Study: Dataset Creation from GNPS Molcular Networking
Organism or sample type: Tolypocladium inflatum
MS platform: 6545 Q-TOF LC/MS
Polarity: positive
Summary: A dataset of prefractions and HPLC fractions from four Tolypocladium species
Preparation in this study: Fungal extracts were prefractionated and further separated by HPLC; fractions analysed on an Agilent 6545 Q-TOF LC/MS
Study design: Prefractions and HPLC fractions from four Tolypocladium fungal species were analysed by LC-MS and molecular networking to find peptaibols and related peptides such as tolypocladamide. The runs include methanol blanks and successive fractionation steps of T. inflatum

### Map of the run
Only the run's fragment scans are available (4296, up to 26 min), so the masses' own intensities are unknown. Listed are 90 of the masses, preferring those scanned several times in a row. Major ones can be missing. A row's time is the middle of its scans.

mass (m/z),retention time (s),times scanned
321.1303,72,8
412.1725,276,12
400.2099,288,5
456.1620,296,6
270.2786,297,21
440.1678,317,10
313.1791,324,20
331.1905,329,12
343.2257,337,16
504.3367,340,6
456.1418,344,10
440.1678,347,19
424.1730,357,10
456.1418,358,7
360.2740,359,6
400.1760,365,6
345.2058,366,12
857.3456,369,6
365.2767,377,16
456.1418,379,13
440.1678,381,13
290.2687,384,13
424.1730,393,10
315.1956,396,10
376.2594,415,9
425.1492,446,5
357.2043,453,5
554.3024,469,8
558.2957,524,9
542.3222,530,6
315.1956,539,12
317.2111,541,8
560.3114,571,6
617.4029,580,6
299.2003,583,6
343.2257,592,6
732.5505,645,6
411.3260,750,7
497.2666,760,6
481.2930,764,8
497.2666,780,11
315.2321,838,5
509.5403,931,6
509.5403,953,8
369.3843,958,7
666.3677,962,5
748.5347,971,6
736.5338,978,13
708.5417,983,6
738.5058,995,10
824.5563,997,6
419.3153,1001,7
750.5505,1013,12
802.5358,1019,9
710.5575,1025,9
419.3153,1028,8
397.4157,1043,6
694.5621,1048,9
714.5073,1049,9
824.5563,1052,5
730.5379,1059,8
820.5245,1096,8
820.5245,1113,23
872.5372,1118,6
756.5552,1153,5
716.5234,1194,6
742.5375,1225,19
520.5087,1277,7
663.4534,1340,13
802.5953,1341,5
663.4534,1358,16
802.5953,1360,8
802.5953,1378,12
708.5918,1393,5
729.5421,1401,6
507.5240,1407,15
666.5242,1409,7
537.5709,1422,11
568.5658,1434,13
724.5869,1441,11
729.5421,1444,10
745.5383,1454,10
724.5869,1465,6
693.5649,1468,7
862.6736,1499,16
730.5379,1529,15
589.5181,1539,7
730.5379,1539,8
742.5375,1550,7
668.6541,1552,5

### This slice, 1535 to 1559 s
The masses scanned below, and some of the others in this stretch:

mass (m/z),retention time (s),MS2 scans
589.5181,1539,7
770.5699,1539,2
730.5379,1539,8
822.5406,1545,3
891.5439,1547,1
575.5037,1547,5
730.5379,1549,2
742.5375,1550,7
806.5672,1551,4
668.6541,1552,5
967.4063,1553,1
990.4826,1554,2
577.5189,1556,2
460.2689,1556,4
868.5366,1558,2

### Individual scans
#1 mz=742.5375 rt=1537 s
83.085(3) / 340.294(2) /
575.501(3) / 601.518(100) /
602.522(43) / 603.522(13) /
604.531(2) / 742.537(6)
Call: Fragments are those of a phosphatidylethanolamine. Mass fits PE 36:3, C41H76NO8P, as [M+H]+. Only the total of carbons and double bonds is known.
Peaks: m/z 601.518 C39H69O4+; m/z 742.537 precursor

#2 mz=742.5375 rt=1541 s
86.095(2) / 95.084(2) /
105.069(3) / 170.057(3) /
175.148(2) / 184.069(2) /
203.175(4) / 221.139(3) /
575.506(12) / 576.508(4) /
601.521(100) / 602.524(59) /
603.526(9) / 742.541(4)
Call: PE 36:3, C41H76NO8P, [M+H]+; phosphatidylethanolamine by its class-specific fragments.
Peaks: m/z 575.506 C40H65NO+•; m/z 601.521 C39H69O4+; m/z 742.541 precursor

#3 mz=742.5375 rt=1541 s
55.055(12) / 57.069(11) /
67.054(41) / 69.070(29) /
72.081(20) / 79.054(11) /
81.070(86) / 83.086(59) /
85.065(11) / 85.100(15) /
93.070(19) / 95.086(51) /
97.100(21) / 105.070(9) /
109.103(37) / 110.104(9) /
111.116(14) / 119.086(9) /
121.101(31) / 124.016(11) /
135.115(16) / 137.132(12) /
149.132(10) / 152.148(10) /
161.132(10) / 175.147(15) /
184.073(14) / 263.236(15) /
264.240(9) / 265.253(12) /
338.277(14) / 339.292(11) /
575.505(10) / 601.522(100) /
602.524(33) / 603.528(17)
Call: The ion is C41H77NO8P+. Estimated probability 1.00. Class: Glycerophospholipids.
Peaks: m/z 67.054 C5H7+; m/z 69.070 C5H9+; m/z 72.081 C4H10N+; m/z 79.054 C6H7+; m/z 81.070 C6H9+; m/z 83.086 C6H11+; m/z 85.065 C5H9O+; m/z 93.070 C7H9+; m/z 95.086 C7H11+; m/z 97.100 C7H13+; m/z 105.070 C8H9+; m/z 111.116 C8H15+; m/z 119.086 C9H11+; m/z 121.101 C9H13+; m/z 124.016 C2H7NO3P+; m/z 137.132 C10H17+; m/z 149.132 C11H17+; m/z 161.132 C12H17+; m/z 175.147 C13H19+; m/z 184.073 C5H15NO4P+; m/z 263.236 C18H31O+; m/z 265.253 C18H33O+; m/z 339.292 C24H37N+•; m/z 575.505 C37H67O4+

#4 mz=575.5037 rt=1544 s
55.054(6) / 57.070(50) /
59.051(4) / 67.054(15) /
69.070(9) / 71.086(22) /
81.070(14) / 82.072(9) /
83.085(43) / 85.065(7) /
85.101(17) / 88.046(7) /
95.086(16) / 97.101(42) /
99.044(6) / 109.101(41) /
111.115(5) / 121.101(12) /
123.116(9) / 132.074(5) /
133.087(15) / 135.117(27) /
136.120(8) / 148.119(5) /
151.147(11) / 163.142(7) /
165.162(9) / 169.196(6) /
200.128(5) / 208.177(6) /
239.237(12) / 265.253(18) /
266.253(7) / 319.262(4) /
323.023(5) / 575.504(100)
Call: Ion C37H67O4+, likely [M+H-H2O]+ of C37H68O5; structure open. Estimated probability 0.89.
Peaks: m/z 55.054 C4H7+; m/z 57.070 C4H9+; m/z 67.054 C5H7+; m/z 69.070 C5H9+; m/z 71.086 C5H11+; m/z 81.070 C6H9+; m/z 83.085 C6H11+; m/z 85.065 C5H9O+; m/z 85.101 C6H13+; m/z 95.086 C7H11+; m/z 97.101 C7H13+; m/z 99.044 C5H7O2+; m/z 109.101 C8H13+; m/z 121.101 C9H13+; m/z 123.116 C9H15+; m/z 135.117 C10H15+; m/z 239.237 C16H31O+; m/z 265.253 C18H33O+; m/z 575.504 precursor

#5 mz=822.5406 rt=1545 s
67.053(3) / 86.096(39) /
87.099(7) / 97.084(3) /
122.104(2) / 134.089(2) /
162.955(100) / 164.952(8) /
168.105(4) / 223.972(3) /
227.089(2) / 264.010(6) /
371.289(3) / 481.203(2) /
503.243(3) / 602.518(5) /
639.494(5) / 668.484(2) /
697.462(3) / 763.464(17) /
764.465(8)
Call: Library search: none. No formula scored well. Precursor loses C3H9N to 763.464. By mass alone: 86.096 C5H12N+. Possible markers: 86.096 (leucine or isoleucine immonium).

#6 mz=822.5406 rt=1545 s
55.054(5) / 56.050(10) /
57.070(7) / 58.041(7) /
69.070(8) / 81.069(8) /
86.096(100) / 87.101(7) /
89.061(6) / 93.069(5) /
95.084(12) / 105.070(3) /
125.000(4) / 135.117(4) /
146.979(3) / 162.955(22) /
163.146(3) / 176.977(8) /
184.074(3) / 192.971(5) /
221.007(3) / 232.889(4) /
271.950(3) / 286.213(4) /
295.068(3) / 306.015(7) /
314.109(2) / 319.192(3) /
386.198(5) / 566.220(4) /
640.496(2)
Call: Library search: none. No formula scored well. By mass alone: 86.096 C5H12N+, 69.070 C5H9+, 57.070 C4H9+, 56.050 C3H6N+, 55.054 C4H7+.

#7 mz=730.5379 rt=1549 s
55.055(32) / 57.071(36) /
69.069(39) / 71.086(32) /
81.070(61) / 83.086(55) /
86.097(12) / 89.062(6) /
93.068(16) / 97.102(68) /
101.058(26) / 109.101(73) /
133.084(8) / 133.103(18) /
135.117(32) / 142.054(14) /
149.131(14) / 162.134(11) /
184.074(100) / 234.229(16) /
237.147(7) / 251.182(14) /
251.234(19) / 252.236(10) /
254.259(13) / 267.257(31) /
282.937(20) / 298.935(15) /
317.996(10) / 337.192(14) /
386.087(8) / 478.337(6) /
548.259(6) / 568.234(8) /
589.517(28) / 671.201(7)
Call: The ion is C40H77NO8P+. Estimated probability 0.99. Class: Glycerophospholipids.
Peaks: m/z 55.055 C4H7+; m/z 57.071 C4H9+; m/z 69.069 C5H9+; m/z 71.086 C5H11+; m/z 81.070 C6H9+; m/z 83.086 C6H11+; m/z 86.097 C5H12N+; m/z 97.102 C7H13+; m/z 109.101 C8H13+; m/z 135.117 C10H15+; m/z 184.074 C5H15NO4P+; m/z 337.192 C19H30O3P+

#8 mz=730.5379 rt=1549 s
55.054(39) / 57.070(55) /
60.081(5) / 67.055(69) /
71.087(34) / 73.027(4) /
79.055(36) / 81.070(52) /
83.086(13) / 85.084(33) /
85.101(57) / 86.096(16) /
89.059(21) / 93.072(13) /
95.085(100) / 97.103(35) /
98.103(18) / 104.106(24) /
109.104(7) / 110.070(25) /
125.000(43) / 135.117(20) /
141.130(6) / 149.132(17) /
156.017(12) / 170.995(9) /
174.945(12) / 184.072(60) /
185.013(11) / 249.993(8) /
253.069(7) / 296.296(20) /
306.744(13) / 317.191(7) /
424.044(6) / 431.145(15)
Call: PC 32:2, C40H76NO8P, [M+H]+; phosphatidylcholine by its class-specific fragments. Only the total of carbons and double bonds is known.
Peaks: m/z 55.054 C4H7+; m/z 57.070 C4H9+; m/z 60.081 C3H10N+; m/z 67.055 C5H7+; m/z 81.070 C6H9+; m/z 83.086 C6H11+; m/z 85.101 C6H13+; m/z 86.096 C5H12N+; m/z 95.085 C7H11+; m/z 125.000 C2H6O4P+; m/z 135.117 C10H15+; m/z 149.132 C11H17+; m/z 296.296 C19H38NO+

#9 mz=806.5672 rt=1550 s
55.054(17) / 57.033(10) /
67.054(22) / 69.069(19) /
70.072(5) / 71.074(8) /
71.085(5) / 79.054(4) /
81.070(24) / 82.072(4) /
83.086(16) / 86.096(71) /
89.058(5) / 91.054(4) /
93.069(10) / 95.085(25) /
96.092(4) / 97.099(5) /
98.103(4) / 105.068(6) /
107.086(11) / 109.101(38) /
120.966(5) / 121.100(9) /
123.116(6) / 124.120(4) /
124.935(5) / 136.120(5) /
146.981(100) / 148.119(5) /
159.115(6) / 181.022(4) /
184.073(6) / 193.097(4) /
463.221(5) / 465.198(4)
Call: Ion C44H82NNaO8P+, likely [M+Na]+ of C44H82NO8P; structure open. Estimated probability 0.75. Class: Glycerophospholipids.
Peaks: m/z 55.054 C4H7+; m/z 57.033 C3H5O+; m/z 67.054 C5H7+; m/z 69.069 C5H9+; m/z 71.085 C5H11+; m/z 81.070 C6H9+; m/z 83.086 C6H11+; m/z 86.096 C5H12N+; m/z 93.069 C7H9+; m/z 95.085 C7H11+; m/z 107.086 C8H11+; m/z 109.101 C8H13+; m/z 121.100 C9H13+; m/z 123.116 C9H15+; m/z 146.981 C2H5NaO4P+; m/z 463.221 C23H37NaO6P+

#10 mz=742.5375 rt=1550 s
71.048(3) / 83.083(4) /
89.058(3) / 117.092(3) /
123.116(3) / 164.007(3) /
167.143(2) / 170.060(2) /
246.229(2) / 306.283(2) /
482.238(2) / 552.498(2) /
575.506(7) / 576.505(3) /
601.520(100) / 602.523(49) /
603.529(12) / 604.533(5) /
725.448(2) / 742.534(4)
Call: Level 3: PE 36:3 | C41H76NO8P | [M+H]+. Sum composition; the individual chains are not resolved.
Peaks: m/z 601.520 C39H69O4+; m/z 742.534 precursor

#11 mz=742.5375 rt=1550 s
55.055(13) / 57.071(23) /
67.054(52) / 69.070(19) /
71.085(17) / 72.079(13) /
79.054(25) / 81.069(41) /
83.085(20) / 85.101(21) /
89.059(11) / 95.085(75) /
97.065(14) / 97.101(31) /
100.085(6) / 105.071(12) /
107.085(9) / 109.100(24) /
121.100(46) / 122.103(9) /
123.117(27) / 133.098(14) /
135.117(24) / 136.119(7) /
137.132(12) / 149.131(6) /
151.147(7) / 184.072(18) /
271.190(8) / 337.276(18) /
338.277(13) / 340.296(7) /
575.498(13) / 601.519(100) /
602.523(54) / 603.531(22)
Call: The ion is C41H77NO8P+. Estimated probability 1.00.
Peaks: m/z 55.055 C4H7+; m/z 57.071 C4H9+; m/z 67.054 C5H7+; m/z 69.070 C5H9+; m/z 71.085 C5H11+; m/z 79.054 C6H7+; m/z 81.069 C6H9+; m/z 83.085 C6H11+; m/z 85.101 C6H13+; m/z 95.085 C7H11+; m/z 97.065 C6H9O+; m/z 97.101 C7H13+; m/z 105.071 C8H9+; m/z 107.085 C8H11+; m/z 109.100 C8H13+; m/z 123.117 C9H15+; m/z 135.117 C10H15+; m/z 137.132 C10H17+; m/z 151.147 C11H19+; m/z 271.190 C15H27O4+; m/z 337.276 C24H35N+•; m/z 601.519 C39H69O4+

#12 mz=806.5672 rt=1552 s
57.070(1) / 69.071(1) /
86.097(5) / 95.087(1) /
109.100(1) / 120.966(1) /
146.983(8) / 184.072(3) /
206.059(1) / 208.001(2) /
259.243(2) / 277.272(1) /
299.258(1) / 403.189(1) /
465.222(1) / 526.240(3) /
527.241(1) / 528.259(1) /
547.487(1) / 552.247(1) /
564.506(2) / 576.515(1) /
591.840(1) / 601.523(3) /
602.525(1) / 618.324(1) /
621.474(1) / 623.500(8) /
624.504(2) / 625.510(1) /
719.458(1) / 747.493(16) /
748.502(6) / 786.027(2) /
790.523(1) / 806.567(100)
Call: Probably PC 36:3, C44H82NO8P, as [M+Na]+. Estimated probability 0.77.
Peaks: m/z 57.070 C4H9+; m/z 146.983 C2H5NaO4P+; m/z 299.258 C18H35O3+; m/z 601.523 C42H67NO+•; m/z 747.493 C41H73NaO8P+ (C3H9N lost); m/z 748.502 C41H74NaO8P+•; m/z 806.567 precursor

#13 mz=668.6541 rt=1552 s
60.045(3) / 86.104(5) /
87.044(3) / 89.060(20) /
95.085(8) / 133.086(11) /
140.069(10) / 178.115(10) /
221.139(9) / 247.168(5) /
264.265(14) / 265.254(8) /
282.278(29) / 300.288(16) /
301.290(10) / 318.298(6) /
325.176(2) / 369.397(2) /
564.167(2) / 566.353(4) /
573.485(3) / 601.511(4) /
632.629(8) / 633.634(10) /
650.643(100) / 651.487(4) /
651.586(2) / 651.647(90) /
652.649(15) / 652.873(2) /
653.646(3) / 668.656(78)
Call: Best ion formula, uncertain: C42H86NO4+. This scan alone may not settle the call.

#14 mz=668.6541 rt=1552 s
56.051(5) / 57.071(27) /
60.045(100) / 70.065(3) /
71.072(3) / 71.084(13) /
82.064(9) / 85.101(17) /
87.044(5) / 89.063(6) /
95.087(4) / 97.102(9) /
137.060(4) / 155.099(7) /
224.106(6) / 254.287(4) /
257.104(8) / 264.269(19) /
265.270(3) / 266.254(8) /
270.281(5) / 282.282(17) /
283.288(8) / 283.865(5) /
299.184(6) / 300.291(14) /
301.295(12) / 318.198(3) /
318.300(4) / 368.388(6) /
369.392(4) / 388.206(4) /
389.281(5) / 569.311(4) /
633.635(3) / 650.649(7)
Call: Ion C42H86NO4+, likely [M+H]+ of C42H85NO4; structure open. Estimated probability 0.75.
Peaks: m/z 57.071 C4H9+; m/z 60.045 C2H6NO+; m/z 82.064 C5H8N+; m/z 85.101 C6H13+; m/z 87.044 C4H7O2+; m/z 97.102 C7H13+; m/z 137.060 C8H9O2+; m/z 264.269 C18H34N+; m/z 318.300 C18H40NO3+; m/z 368.388 C24H50NO+

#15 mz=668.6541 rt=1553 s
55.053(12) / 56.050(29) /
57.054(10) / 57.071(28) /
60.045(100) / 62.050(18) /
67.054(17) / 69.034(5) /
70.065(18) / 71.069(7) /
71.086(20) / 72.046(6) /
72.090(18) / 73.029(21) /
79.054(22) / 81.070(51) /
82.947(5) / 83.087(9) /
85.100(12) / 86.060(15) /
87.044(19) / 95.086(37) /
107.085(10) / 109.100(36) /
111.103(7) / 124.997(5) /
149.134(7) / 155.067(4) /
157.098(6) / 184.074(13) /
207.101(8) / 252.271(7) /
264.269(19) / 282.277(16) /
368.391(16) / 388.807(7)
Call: A weak lead: Cer 42:0;O3, C42H85NO4, [M+H]+. This scan alone may not settle the call. Estimated probability 0.63.
Peaks: m/z 56.050 C3H6N+; m/z 57.071 C4H9+; m/z 60.045 C2H6NO+; m/z 67.054 C5H7+; m/z 69.034 C4H5O+; m/z 70.065 C4H8N+; m/z 71.086 C5H11+; m/z 73.029 C3H5O2+; m/z 79.054 C6H7+; m/z 81.070 C6H9+; m/z 85.100 C6H13+; m/z 86.060 C4H8NO+; m/z 87.044 C4H7O2+; m/z 95.086 C7H11+; m/z 107.085 C8H11+; m/z 264.269 C18H34N+

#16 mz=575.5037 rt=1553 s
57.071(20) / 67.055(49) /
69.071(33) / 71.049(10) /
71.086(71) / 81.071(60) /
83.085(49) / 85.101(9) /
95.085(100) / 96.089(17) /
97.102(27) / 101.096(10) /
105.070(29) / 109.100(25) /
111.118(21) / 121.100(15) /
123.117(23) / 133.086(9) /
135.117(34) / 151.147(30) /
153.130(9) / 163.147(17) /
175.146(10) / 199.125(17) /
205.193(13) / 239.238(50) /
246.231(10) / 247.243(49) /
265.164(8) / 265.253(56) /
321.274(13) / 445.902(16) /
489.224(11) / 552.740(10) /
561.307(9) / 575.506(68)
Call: Ion C37H67O4+, likely [M+H-H2O]+ of C37H68O5; structure open. Estimated probability 0.82.
Peaks: m/z 67.055 C5H7+; m/z 71.049 C4H7O+; m/z 71.086 C5H11+; m/z 81.071 C6H9+; m/z 83.085 C6H11+; m/z 85.101 C6H13+; m/z 95.085 C7H11+; m/z 97.102 C7H13+; m/z 101.096 C6H13O+; m/z 105.070 C8H9+; m/z 109.100 C8H13+; m/z 111.118 C8H15+; m/z 123.117 C9H15+; m/z 135.117 C10H15+; m/z 239.238 C16H31O+; m/z 265.253 C18H33O+; m/z 575.506 precursor

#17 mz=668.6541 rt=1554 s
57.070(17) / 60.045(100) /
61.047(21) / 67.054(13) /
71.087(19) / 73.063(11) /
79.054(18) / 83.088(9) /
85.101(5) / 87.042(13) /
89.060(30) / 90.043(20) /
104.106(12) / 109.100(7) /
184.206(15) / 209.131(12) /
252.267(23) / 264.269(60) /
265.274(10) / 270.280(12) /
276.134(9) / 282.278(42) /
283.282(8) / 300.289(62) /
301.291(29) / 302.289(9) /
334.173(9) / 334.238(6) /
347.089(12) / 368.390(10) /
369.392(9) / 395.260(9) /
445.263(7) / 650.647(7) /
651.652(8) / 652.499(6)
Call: Ion C42H86NO4+, likely [M+H]+ of C42H85NO4; structure open. Estimated probability 0.75.
Peaks: m/z 57.070 C4H9+; m/z 60.045 C2H6NO+; m/z 67.054 C5H7+; m/z 79.054 C6H7+; m/z 85.101 C6H13+; m/z 104.106 C5H14NO+; m/z 184.206 C12H26N+; m/z 264.269 C18H34N+; m/z 270.280 C17H36NO+; m/z 282.278 C18H36NO+; m/z 300.289 C18H38NO2+; m/z 368.390 C24H50NO+; m/z 650.647 C42H84NO3+ (H2O lost)

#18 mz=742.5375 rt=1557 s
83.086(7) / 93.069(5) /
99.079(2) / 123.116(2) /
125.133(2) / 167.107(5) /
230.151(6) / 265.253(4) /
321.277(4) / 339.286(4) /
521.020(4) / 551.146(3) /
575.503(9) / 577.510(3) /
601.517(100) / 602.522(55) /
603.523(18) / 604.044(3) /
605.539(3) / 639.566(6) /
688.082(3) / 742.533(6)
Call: Fragments are those of a phosphatidylethanolamine. Mass fits PE 36:3, C41H76NO8P, as [M+H]+.
Peaks: m/z 83.086 C6H11+; m/z 93.069 C7H9+; m/z 167.107 C10H15O2+; m/z 575.503 C37H67O4+; m/z 601.517 C39H69O4+; m/z 742.533 precursor

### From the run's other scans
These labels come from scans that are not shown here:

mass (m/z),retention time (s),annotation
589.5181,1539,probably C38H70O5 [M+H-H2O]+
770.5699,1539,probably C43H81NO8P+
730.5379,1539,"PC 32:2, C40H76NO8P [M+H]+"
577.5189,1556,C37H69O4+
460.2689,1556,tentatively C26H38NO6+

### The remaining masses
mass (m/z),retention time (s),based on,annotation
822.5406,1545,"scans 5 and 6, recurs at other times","unlabelled (perhaps background, or a peak's tail)"
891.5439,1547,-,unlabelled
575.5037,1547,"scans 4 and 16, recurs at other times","probably C37H68O5 [M+H-H2O]+ (perhaps background, or a peak's tail)"
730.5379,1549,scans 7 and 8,"PC 32:2, C40H76NO8P [M+H]+"
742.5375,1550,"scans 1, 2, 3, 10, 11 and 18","PE 36:3, C41H76NO8P [M+H]+"
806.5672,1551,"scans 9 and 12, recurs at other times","likely PC 36:3, C44H82NO8P [M+Na]+ (perhaps background, or a peak's tail)"
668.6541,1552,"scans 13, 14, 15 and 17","tentatively Cer 42:0;O3, C42H85NO4 [M+H]+"
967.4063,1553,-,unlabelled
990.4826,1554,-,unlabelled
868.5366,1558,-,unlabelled